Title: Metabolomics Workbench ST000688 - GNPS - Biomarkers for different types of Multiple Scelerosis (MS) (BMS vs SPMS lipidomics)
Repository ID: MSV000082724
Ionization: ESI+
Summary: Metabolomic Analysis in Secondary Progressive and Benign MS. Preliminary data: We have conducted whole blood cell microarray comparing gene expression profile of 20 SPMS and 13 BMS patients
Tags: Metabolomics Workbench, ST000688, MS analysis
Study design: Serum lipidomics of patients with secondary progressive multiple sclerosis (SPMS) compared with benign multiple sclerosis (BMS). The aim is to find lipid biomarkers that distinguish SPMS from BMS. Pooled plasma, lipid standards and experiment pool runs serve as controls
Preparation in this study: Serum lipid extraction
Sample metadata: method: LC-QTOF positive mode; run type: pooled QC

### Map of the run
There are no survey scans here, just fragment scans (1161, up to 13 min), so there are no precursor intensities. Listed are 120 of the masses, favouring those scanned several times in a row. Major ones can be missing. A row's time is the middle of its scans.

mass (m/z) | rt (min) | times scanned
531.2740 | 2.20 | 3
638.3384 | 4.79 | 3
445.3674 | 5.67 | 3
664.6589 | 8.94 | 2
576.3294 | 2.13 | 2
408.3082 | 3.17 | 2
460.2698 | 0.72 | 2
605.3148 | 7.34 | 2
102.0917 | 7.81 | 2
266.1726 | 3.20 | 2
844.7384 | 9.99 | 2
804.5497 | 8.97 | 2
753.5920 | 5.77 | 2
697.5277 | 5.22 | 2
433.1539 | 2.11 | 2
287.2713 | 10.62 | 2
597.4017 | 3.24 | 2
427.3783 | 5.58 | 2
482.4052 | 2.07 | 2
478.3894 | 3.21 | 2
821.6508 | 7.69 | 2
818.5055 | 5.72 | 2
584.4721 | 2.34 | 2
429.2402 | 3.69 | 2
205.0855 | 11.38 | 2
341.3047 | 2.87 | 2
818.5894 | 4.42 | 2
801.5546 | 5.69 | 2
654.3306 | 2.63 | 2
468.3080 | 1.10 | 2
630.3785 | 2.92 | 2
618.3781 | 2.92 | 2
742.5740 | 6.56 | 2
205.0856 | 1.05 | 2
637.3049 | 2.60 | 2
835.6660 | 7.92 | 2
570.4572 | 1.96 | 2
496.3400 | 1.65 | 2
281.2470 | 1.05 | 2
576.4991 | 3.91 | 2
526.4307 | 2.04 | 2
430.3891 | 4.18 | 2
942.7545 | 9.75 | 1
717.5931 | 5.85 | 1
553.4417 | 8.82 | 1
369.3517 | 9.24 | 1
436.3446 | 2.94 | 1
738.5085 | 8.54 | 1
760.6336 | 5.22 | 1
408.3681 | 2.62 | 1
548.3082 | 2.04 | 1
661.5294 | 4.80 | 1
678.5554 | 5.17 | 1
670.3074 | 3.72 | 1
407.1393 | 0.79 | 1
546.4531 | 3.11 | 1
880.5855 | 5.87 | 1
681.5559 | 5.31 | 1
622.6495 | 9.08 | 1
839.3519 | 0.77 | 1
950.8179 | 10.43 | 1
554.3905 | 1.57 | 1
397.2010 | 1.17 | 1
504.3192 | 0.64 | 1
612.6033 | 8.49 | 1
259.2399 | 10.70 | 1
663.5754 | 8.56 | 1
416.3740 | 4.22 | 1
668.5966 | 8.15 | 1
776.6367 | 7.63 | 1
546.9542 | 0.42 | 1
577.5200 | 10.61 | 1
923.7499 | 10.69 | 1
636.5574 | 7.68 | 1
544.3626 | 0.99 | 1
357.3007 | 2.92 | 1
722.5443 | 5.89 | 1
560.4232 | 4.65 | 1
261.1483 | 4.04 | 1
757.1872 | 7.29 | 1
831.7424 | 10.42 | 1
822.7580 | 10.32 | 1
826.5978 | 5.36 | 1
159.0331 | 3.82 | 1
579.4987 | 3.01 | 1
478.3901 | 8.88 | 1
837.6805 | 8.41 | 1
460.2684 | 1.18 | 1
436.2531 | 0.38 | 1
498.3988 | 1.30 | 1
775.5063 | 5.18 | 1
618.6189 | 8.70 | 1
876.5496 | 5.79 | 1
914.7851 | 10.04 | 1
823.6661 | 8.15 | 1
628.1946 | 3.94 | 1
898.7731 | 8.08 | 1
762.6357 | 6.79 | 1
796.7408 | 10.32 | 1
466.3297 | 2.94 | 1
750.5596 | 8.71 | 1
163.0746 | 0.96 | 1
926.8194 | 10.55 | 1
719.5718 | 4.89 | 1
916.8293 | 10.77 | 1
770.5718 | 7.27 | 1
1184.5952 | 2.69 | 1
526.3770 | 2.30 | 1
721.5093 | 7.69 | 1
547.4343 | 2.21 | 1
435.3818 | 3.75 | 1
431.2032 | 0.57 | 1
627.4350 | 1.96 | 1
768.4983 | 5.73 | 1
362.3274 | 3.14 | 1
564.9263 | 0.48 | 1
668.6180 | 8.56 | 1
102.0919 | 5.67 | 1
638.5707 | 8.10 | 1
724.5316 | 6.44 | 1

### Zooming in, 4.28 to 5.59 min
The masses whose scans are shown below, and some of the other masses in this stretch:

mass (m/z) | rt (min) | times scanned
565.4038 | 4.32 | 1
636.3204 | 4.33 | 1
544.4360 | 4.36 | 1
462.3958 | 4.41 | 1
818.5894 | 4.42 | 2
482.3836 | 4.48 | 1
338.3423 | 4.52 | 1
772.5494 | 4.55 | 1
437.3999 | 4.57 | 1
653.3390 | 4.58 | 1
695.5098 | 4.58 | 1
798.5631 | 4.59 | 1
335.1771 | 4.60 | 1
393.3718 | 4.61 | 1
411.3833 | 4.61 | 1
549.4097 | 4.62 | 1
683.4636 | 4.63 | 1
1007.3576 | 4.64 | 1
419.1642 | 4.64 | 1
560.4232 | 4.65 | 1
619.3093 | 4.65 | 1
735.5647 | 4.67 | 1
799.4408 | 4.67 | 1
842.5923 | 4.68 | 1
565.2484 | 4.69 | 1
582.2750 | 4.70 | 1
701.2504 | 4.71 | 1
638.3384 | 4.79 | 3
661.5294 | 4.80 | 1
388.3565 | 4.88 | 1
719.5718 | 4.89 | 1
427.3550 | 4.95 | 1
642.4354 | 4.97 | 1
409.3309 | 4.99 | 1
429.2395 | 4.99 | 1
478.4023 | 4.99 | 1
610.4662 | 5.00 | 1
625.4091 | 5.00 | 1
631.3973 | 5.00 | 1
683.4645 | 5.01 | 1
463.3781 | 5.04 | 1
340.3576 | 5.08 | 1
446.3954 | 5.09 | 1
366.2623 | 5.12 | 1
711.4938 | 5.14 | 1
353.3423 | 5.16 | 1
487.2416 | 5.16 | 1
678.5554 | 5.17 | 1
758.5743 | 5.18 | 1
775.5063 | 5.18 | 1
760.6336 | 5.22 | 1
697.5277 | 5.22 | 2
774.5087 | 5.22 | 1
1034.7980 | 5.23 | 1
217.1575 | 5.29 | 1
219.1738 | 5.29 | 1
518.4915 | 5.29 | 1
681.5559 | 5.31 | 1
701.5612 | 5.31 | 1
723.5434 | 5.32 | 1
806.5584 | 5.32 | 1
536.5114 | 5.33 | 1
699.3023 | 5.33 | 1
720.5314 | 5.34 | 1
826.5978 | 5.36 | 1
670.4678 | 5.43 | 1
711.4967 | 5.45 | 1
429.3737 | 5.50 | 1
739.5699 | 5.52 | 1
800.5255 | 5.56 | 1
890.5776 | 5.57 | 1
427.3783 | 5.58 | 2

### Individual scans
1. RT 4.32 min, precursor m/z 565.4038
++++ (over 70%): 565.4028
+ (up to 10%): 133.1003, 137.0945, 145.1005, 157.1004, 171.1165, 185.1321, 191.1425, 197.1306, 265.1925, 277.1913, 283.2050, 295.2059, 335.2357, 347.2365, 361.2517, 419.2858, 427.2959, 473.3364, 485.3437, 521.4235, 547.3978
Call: Ion C40H53O2+, likely [M+H]+ of C40H52O2; structure open.
Peak formulas, by exact mass:
- m/z 133.1003 C10H13+
- m/z 145.1005 C11H13+
- m/z 157.1004 C12H13+
- m/z 171.1165 C13H15+
- m/z 185.1321 C14H17+
- m/z 191.1425 C13H19O+
- m/z 283.2050 C20H27O+
- m/z 295.2059 C21H27O+
- m/z 335.2357 C24H31O+
- m/z 347.2365 C25H31O+
- m/z 361.2517 C26H33O+
- m/z 485.3437 C34H45O2+
- m/z 565.4028 precursor
Ranked candidates for C40H52O2 [M+H]+:
- Alloxanthin, CC(C#CC1=C(C)CC(O)CC1(C)C)=CC=CC(C)=CC=CC=C(C)C=CC=C(C)C#CC1=C(C)CC(O)CC1(C)C (0.20)
- Canthaxanthin (Euglenanone), CC(C=CC=C(C)C=CC1=C(C)C(=O)CCC1(C)C)=CC=CC=C(C)C=CC=C(C)C=CC1=C(C)C(=O)CCC1(C)C (0.12)
- CC(C=CC=C(C)C=CC1=C(C)C(=O)CCC1(C)C)=CC=CC=C(C)C=CC=C(C)C=CC1=C(C)CCC(=O)C1(C)C (0.04)
- something else (0.64)

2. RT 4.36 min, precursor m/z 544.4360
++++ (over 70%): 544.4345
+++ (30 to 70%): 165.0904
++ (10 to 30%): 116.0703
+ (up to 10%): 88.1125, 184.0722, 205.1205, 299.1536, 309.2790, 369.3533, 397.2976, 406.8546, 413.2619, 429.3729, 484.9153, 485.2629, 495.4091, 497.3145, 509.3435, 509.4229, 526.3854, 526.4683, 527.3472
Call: Ion C34H58NO4+, likely [M+H]+ of C34H57NO4; structure open. Class: Prenol lipids.
Peak formulas, by exact mass:
- m/z 116.0703 C5H10NO2+
- m/z 165.0904 C10H13O2+
- m/z 429.3729 C29H49O2+
- m/z 544.4345 precursor

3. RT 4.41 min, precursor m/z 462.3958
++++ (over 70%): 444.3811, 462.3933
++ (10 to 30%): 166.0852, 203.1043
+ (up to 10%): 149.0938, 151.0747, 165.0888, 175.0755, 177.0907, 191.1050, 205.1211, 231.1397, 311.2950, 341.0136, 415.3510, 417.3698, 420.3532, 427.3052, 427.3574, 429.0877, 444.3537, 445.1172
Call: Tentative composition C29H52NO3+.
Peak formulas, by exact mass:
- m/z 151.0747 C9H11O2+
- m/z 166.0852 C9H12NO2+
- m/z 175.0755 C11H11O2+
- m/z 177.0907 C11H13O2+
- m/z 427.3574 C29H47O2+
- m/z 444.3811 C29H50NO2+
- m/z 462.3933 precursor

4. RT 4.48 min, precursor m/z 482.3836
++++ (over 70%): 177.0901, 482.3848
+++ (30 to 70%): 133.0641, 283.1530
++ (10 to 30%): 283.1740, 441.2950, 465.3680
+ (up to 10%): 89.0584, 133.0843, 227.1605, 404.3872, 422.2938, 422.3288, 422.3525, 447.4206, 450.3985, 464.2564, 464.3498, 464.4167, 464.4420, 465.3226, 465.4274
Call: Tentative composition C28H52NO5+.
Peak formulas, by exact mass:
- m/z 133.0641 C9H9O+
- m/z 177.0901 C11H13O2+
- m/z 283.1530 C15H23O5+
- m/z 482.3848 precursor

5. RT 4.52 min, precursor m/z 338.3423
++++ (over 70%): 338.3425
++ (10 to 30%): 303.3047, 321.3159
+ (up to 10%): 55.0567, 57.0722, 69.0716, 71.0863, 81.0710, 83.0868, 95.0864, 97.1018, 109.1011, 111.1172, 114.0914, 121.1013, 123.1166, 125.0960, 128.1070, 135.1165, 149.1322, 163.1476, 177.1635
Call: The ion is C22H44NO+.
Peak formulas, by exact mass:
- m/z 71.0863 C5H11+
- m/z 95.0864 C7H11+
- m/z 97.1018 C7H13+
- m/z 109.1011 C8H13+
- m/z 111.1172 C8H15+
- m/z 114.0914 C6H12NO+
- m/z 121.1013 C9H13+
- m/z 123.1166 C9H15+
- m/z 125.0960 C8H13O+
- m/z 128.1070 C7H14NO+
- m/z 135.1165 C10H15+
- m/z 149.1322 C11H17+
- m/z 163.1476 C12H19+
- m/z 177.1635 C13H21+
- m/z 303.3047 C22H39+
- m/z 321.3159 C22H41O+
- m/z 338.3425 precursor

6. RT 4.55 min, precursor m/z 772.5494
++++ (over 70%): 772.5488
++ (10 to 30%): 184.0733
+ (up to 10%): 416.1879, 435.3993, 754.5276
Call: Likely the lipid PC 34:3;O (C42H78NO9P, [M+H]+). A better scan would help confirm this.
Peak formulas, by exact mass:
- m/z 184.0733 C5H15NO4P+
- m/z 772.5488 precursor

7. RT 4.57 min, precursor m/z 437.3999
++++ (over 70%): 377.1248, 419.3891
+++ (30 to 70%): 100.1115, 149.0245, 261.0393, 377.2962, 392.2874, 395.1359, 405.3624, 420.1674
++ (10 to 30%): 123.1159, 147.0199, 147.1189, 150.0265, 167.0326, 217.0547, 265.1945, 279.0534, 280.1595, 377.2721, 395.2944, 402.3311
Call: Tentative composition C28H53O3+.

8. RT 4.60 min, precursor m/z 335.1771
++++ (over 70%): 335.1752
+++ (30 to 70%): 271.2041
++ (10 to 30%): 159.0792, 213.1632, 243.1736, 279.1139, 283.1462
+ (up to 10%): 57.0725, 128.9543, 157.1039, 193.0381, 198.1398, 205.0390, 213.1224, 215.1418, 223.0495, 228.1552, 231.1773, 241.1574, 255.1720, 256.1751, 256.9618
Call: Losses from the precursor: C4H8 to 279.1139. Tentative formulas, best first: C20H28ClO2+, score 0.11. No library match.

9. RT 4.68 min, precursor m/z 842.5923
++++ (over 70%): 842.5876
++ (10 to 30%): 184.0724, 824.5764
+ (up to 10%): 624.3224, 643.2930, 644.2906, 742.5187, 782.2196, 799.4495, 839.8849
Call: Tentative composition C46H85NO10P+.
Peak formulas, by exact mass:
- m/z 184.0724 C5H15NO4P+
- m/z 824.5764 C46H83NO9P+
- m/z 842.5876 precursor

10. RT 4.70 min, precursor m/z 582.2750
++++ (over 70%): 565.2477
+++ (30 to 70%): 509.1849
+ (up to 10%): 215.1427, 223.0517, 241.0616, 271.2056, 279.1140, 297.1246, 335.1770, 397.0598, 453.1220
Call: Tentative composition C29H46NO7P2+.
Peak formulas, by exact mass:
- m/z 223.0517 C11H12O3P+
- m/z 271.2056 C19H27O+
- m/z 279.1140 C15H20O3P+
- m/z 453.1220 C21H27O7P2+
- m/z 509.1849 C25H35O7P2+
- m/z 565.2477 C29H43O7P2+

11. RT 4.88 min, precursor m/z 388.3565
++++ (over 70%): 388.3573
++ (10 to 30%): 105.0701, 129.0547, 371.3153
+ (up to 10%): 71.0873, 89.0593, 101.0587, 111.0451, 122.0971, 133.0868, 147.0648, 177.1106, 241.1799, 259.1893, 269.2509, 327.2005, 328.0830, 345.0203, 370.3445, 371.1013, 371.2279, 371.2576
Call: Low-mass fragments fit 133.0868 C6H13O3+, 122.0971 C8H12N+, 105.0701 C8H9+, 89.0593 C4H9O2+. No confident formula. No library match.

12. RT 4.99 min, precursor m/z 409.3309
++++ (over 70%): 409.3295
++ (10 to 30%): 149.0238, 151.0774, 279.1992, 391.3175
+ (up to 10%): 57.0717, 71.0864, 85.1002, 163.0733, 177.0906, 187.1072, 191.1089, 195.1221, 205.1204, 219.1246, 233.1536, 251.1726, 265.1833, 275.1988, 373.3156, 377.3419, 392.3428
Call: Low-mass fragments fit 85.1002 C6H13+, 71.0864 C5H11+. No confident formula. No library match.

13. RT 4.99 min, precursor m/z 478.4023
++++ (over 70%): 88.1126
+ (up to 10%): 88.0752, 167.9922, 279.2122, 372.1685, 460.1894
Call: Low-mass fragments fit 88.1126 C5H14N+, 88.0752 C4H10NO+. Tentative formulas, best first: C33H52NO+, score 0.23; C26H57NO4P+, score 0.12. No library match.

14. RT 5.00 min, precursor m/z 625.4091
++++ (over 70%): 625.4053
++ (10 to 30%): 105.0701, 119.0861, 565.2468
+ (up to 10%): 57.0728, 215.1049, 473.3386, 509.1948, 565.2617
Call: Low-mass fragments fit 119.0861 C9H11+, 105.0701 C8H9+. No confident formula. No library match.

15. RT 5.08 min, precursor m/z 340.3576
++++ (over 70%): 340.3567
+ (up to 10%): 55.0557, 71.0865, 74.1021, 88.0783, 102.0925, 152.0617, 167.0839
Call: Tentative composition C22H46NO+. This spectrum alone may not be enough to confirm it.

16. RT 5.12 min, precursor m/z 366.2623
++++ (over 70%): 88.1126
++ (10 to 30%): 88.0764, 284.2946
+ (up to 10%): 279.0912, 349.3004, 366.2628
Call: Tentative composition C21H36NO4+. A better scan would help confirm this.
Peak formulas, by exact mass:
- m/z 88.0764 C4H10NO+
- m/z 88.1126 C5H14N+
- m/z 366.2628 precursor

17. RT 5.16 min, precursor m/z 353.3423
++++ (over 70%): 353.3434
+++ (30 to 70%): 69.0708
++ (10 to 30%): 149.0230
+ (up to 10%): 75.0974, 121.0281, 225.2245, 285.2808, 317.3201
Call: Ion C23H45O2+, likely [M+H]+ of C23H44O2; structure open. A better scan would help confirm this.
Peak formulas, by exact mass:
- m/z 69.0708 C5H9+
- m/z 353.3434 precursor
Ranked candidates for C23H44O2 [M+H]+:
- 3-methylbut-3-enyl octadecanoate, C=C(C)CCOC(=O)CCCCCCCCCCCCCCCCC (0.32)
- something else (0.68)

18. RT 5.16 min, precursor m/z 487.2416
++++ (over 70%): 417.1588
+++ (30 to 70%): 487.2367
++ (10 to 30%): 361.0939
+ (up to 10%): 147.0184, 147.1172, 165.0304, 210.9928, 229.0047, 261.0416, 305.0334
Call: Ion C24H41O6P2+, likely [M+H]+ of C24H40O6P2; structure open.
Peak formulas, by exact mass:
- m/z 147.1172 C11H15+
- m/z 305.0334 C11H15O6P2+
- m/z 361.0939 C15H23O6P2+
- m/z 417.1588 C19H31O6P2+
- m/z 487.2367 precursor
Ranked candidates for C24H40O6P2 [M+H]+:
- CC(C)(C)COP1OCC2(CO1)COP(Oc1ccc(C(C)(C)C)cc1C(C)(C)C)OC2 (in silico) (0.20)
- something else (0.80)

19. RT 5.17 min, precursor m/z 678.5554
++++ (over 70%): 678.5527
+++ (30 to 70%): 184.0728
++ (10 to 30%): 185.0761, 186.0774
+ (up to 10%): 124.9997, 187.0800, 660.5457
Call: Tentative formulas, best first: C36H77N3O6P+, score 0.47. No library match.

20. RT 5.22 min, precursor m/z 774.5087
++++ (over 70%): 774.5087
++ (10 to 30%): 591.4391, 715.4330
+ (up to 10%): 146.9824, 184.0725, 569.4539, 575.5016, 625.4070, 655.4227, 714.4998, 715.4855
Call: Losses from the precursor: C3H9N to 715.4330. No confident formula. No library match. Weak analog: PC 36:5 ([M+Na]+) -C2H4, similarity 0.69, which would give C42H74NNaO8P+.

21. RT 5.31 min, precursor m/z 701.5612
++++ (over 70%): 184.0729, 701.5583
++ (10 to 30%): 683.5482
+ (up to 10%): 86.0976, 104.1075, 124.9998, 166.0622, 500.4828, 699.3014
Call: Level 3: SM 34:2;O2 | C39H77N2O6P | [M+H]+.
Peak formulas, by exact mass:
- m/z 124.9998 C2H6O4P+
- m/z 184.0729 C5H15NO4P+
- m/z 683.5482 C39H76N2O5P+
- m/z 701.5583 precursor

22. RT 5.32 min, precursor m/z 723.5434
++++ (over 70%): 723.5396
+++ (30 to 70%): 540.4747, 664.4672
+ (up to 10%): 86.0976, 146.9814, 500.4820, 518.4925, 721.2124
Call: Elutes with scan 21, and the two masses fit one molecule, C39H77N2O6P, as [M+H]+ there and [M+Na]+ here. A weak lead: SM 34:2;O2, C39H77N2O6P, [M+Na]+.
Peak formulas, by exact mass:
- m/z 664.4672 C36H68NNaO6P+
- m/z 723.5396 precursor

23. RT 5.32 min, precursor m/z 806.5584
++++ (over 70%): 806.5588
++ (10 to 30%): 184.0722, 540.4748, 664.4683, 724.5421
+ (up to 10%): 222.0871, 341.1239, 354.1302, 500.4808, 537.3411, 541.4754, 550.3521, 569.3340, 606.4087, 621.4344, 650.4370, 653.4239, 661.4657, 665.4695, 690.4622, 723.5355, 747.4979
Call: Tentative composition C42H81NO11P+.
Peak formulas, by exact mass:
- m/z 184.0722 C5H15NO4P+
- m/z 222.0871 C12H14O4+•
- m/z 341.1239 C16H21O8+
- m/z 354.1302 C13H25NO8P+
- m/z 500.4808 C34H62NO+
- m/z 550.3521 C27H53NO8P+
- m/z 606.4087 C31H61NO8P+
- m/z 650.4370 C33H65NO9P+
- m/z 806.5588 precursor

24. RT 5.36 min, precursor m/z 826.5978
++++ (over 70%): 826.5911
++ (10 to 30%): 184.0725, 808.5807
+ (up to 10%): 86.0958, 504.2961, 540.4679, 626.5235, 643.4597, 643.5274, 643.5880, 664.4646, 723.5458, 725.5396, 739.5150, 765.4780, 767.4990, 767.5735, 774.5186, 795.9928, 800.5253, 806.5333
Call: Likely the lipid PC 38:4;O (C46H84NO9P, [M+H]+). Another ion of the same compound would help confirm this.
Peak formulas, by exact mass:
- m/z 184.0725 C5H15NO4P+
- m/z 643.4597 C35H66NO7P+•
- m/z 643.5274 C41H71O5+
- m/z 643.5880 C39H79O6+
- m/z 808.5807 C46H83NO8P+
- m/z 826.5911 precursor

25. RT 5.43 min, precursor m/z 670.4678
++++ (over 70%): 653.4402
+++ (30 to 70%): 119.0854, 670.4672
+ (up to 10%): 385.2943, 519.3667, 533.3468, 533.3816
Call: Ion C40H64NO7+, likely [M+NH4]+ of C40H60O7; structure open.
Peak formulas, by exact mass:
- m/z 119.0854 C9H11+
- m/z 519.3667 C31H51O6+
- m/z 653.4402 C40H61O7+
- m/z 670.4672 precursor

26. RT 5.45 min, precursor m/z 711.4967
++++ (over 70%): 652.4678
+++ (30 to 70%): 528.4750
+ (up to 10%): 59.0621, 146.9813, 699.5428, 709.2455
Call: Tentative composition C42H67N2O7+. Another ion of the same compound would help confirm this.
Peak formulas, by exact mass:
- m/z 528.4750 C35H62NO2+
- m/z 652.4678 C41H64O6+•

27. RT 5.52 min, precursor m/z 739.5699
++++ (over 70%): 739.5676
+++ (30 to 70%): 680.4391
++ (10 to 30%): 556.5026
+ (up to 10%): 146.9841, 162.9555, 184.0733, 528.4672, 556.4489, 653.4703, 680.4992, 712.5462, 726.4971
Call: The ion is C40H81N2NaO6P+.
Peak formulas, by exact mass:
- m/z 146.9841 C4H4O4P+
- m/z 680.4992 C37H72NNaO6P+
- m/z 739.5676 precursor

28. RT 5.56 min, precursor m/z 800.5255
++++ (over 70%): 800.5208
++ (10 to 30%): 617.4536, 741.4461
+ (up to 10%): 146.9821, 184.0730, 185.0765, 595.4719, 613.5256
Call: A weak lead: PC 36:6, C44H76NO8P, [M+Na]+.
Peak formulas, by exact mass:
- m/z 146.9821 C2H5NaO4P+
- m/z 741.4461 C41H67NaO8P+
- m/z 800.5208 precursor

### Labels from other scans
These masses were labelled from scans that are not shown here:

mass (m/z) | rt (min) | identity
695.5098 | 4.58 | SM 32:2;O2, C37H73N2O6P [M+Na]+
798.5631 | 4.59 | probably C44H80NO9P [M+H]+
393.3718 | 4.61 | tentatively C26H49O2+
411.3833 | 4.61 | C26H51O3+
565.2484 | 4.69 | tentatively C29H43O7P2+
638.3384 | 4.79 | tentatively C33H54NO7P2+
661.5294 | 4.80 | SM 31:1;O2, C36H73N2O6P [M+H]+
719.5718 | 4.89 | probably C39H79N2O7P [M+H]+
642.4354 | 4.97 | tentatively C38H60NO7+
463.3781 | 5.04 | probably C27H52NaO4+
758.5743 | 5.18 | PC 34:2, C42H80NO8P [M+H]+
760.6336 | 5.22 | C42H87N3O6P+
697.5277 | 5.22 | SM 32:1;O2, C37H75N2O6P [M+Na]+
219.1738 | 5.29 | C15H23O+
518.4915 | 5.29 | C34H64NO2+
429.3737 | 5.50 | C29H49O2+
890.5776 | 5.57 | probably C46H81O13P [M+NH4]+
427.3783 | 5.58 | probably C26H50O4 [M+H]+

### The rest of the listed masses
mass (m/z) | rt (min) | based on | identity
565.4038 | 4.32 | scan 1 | probably C40H52O2 [M+H]+
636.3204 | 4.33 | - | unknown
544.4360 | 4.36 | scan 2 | probably C34H57NO4 [M+H]+
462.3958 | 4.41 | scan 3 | tentatively C29H52NO3+
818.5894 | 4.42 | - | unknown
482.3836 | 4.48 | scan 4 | tentatively C28H52NO5+
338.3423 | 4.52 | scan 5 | C22H44NO+
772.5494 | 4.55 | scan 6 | likely PC 34:3;O, C42H78NO9P [M+H]+
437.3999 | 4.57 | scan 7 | tentatively C28H53O3+
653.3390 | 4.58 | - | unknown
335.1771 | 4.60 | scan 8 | unknown
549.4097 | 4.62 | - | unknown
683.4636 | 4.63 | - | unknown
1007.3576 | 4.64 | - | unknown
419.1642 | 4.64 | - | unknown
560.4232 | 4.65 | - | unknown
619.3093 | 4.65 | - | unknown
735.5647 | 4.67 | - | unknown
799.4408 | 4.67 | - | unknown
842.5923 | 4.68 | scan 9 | tentatively C46H85NO10P+
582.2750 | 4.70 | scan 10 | tentatively C29H46NO7P2+
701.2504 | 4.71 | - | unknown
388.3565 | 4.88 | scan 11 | unknown
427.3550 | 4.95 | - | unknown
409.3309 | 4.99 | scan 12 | unknown
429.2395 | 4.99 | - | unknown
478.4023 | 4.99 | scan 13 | unknown
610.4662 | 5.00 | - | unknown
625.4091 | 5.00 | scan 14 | unknown
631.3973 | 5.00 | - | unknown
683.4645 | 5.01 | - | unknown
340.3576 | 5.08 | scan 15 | tentatively C22H46NO+
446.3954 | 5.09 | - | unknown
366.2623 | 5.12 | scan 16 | tentatively C21H36NO4+
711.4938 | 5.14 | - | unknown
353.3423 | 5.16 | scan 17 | probably C23H44O2 [M+H]+
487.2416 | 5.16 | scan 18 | probably C24H40O6P2 [M+H]+
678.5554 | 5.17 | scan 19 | unknown
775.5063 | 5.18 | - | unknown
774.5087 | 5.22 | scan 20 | unknown
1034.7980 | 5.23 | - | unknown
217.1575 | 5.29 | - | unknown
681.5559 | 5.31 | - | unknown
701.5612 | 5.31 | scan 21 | SM 34:2;O2, C39H77N2O6P [M+H]+
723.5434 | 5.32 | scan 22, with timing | probably [M+Na]+ of the molecule that gives 701.5612 (SM 34:2;O2)
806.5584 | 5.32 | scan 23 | tentatively C42H81NO11P+
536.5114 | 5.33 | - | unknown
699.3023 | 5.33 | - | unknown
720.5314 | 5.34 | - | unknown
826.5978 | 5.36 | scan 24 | likely PC 38:4;O, C46H84NO9P [M+H]+
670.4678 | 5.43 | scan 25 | probably C40H60O7 [M+NH4]+
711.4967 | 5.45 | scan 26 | tentatively C42H67N2O7+
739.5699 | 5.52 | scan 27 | C40H81N2NaO6P+
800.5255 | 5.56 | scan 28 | tentatively PC 36:6, C44H76NO8P [M+Na]+

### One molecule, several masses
- At 5.31 min, 2 masses probably come from one molecule, SM 34:2;O2 (C39H77N2O6P): 701.5612 [M+H]+ and 723.5434 [M+Na]+.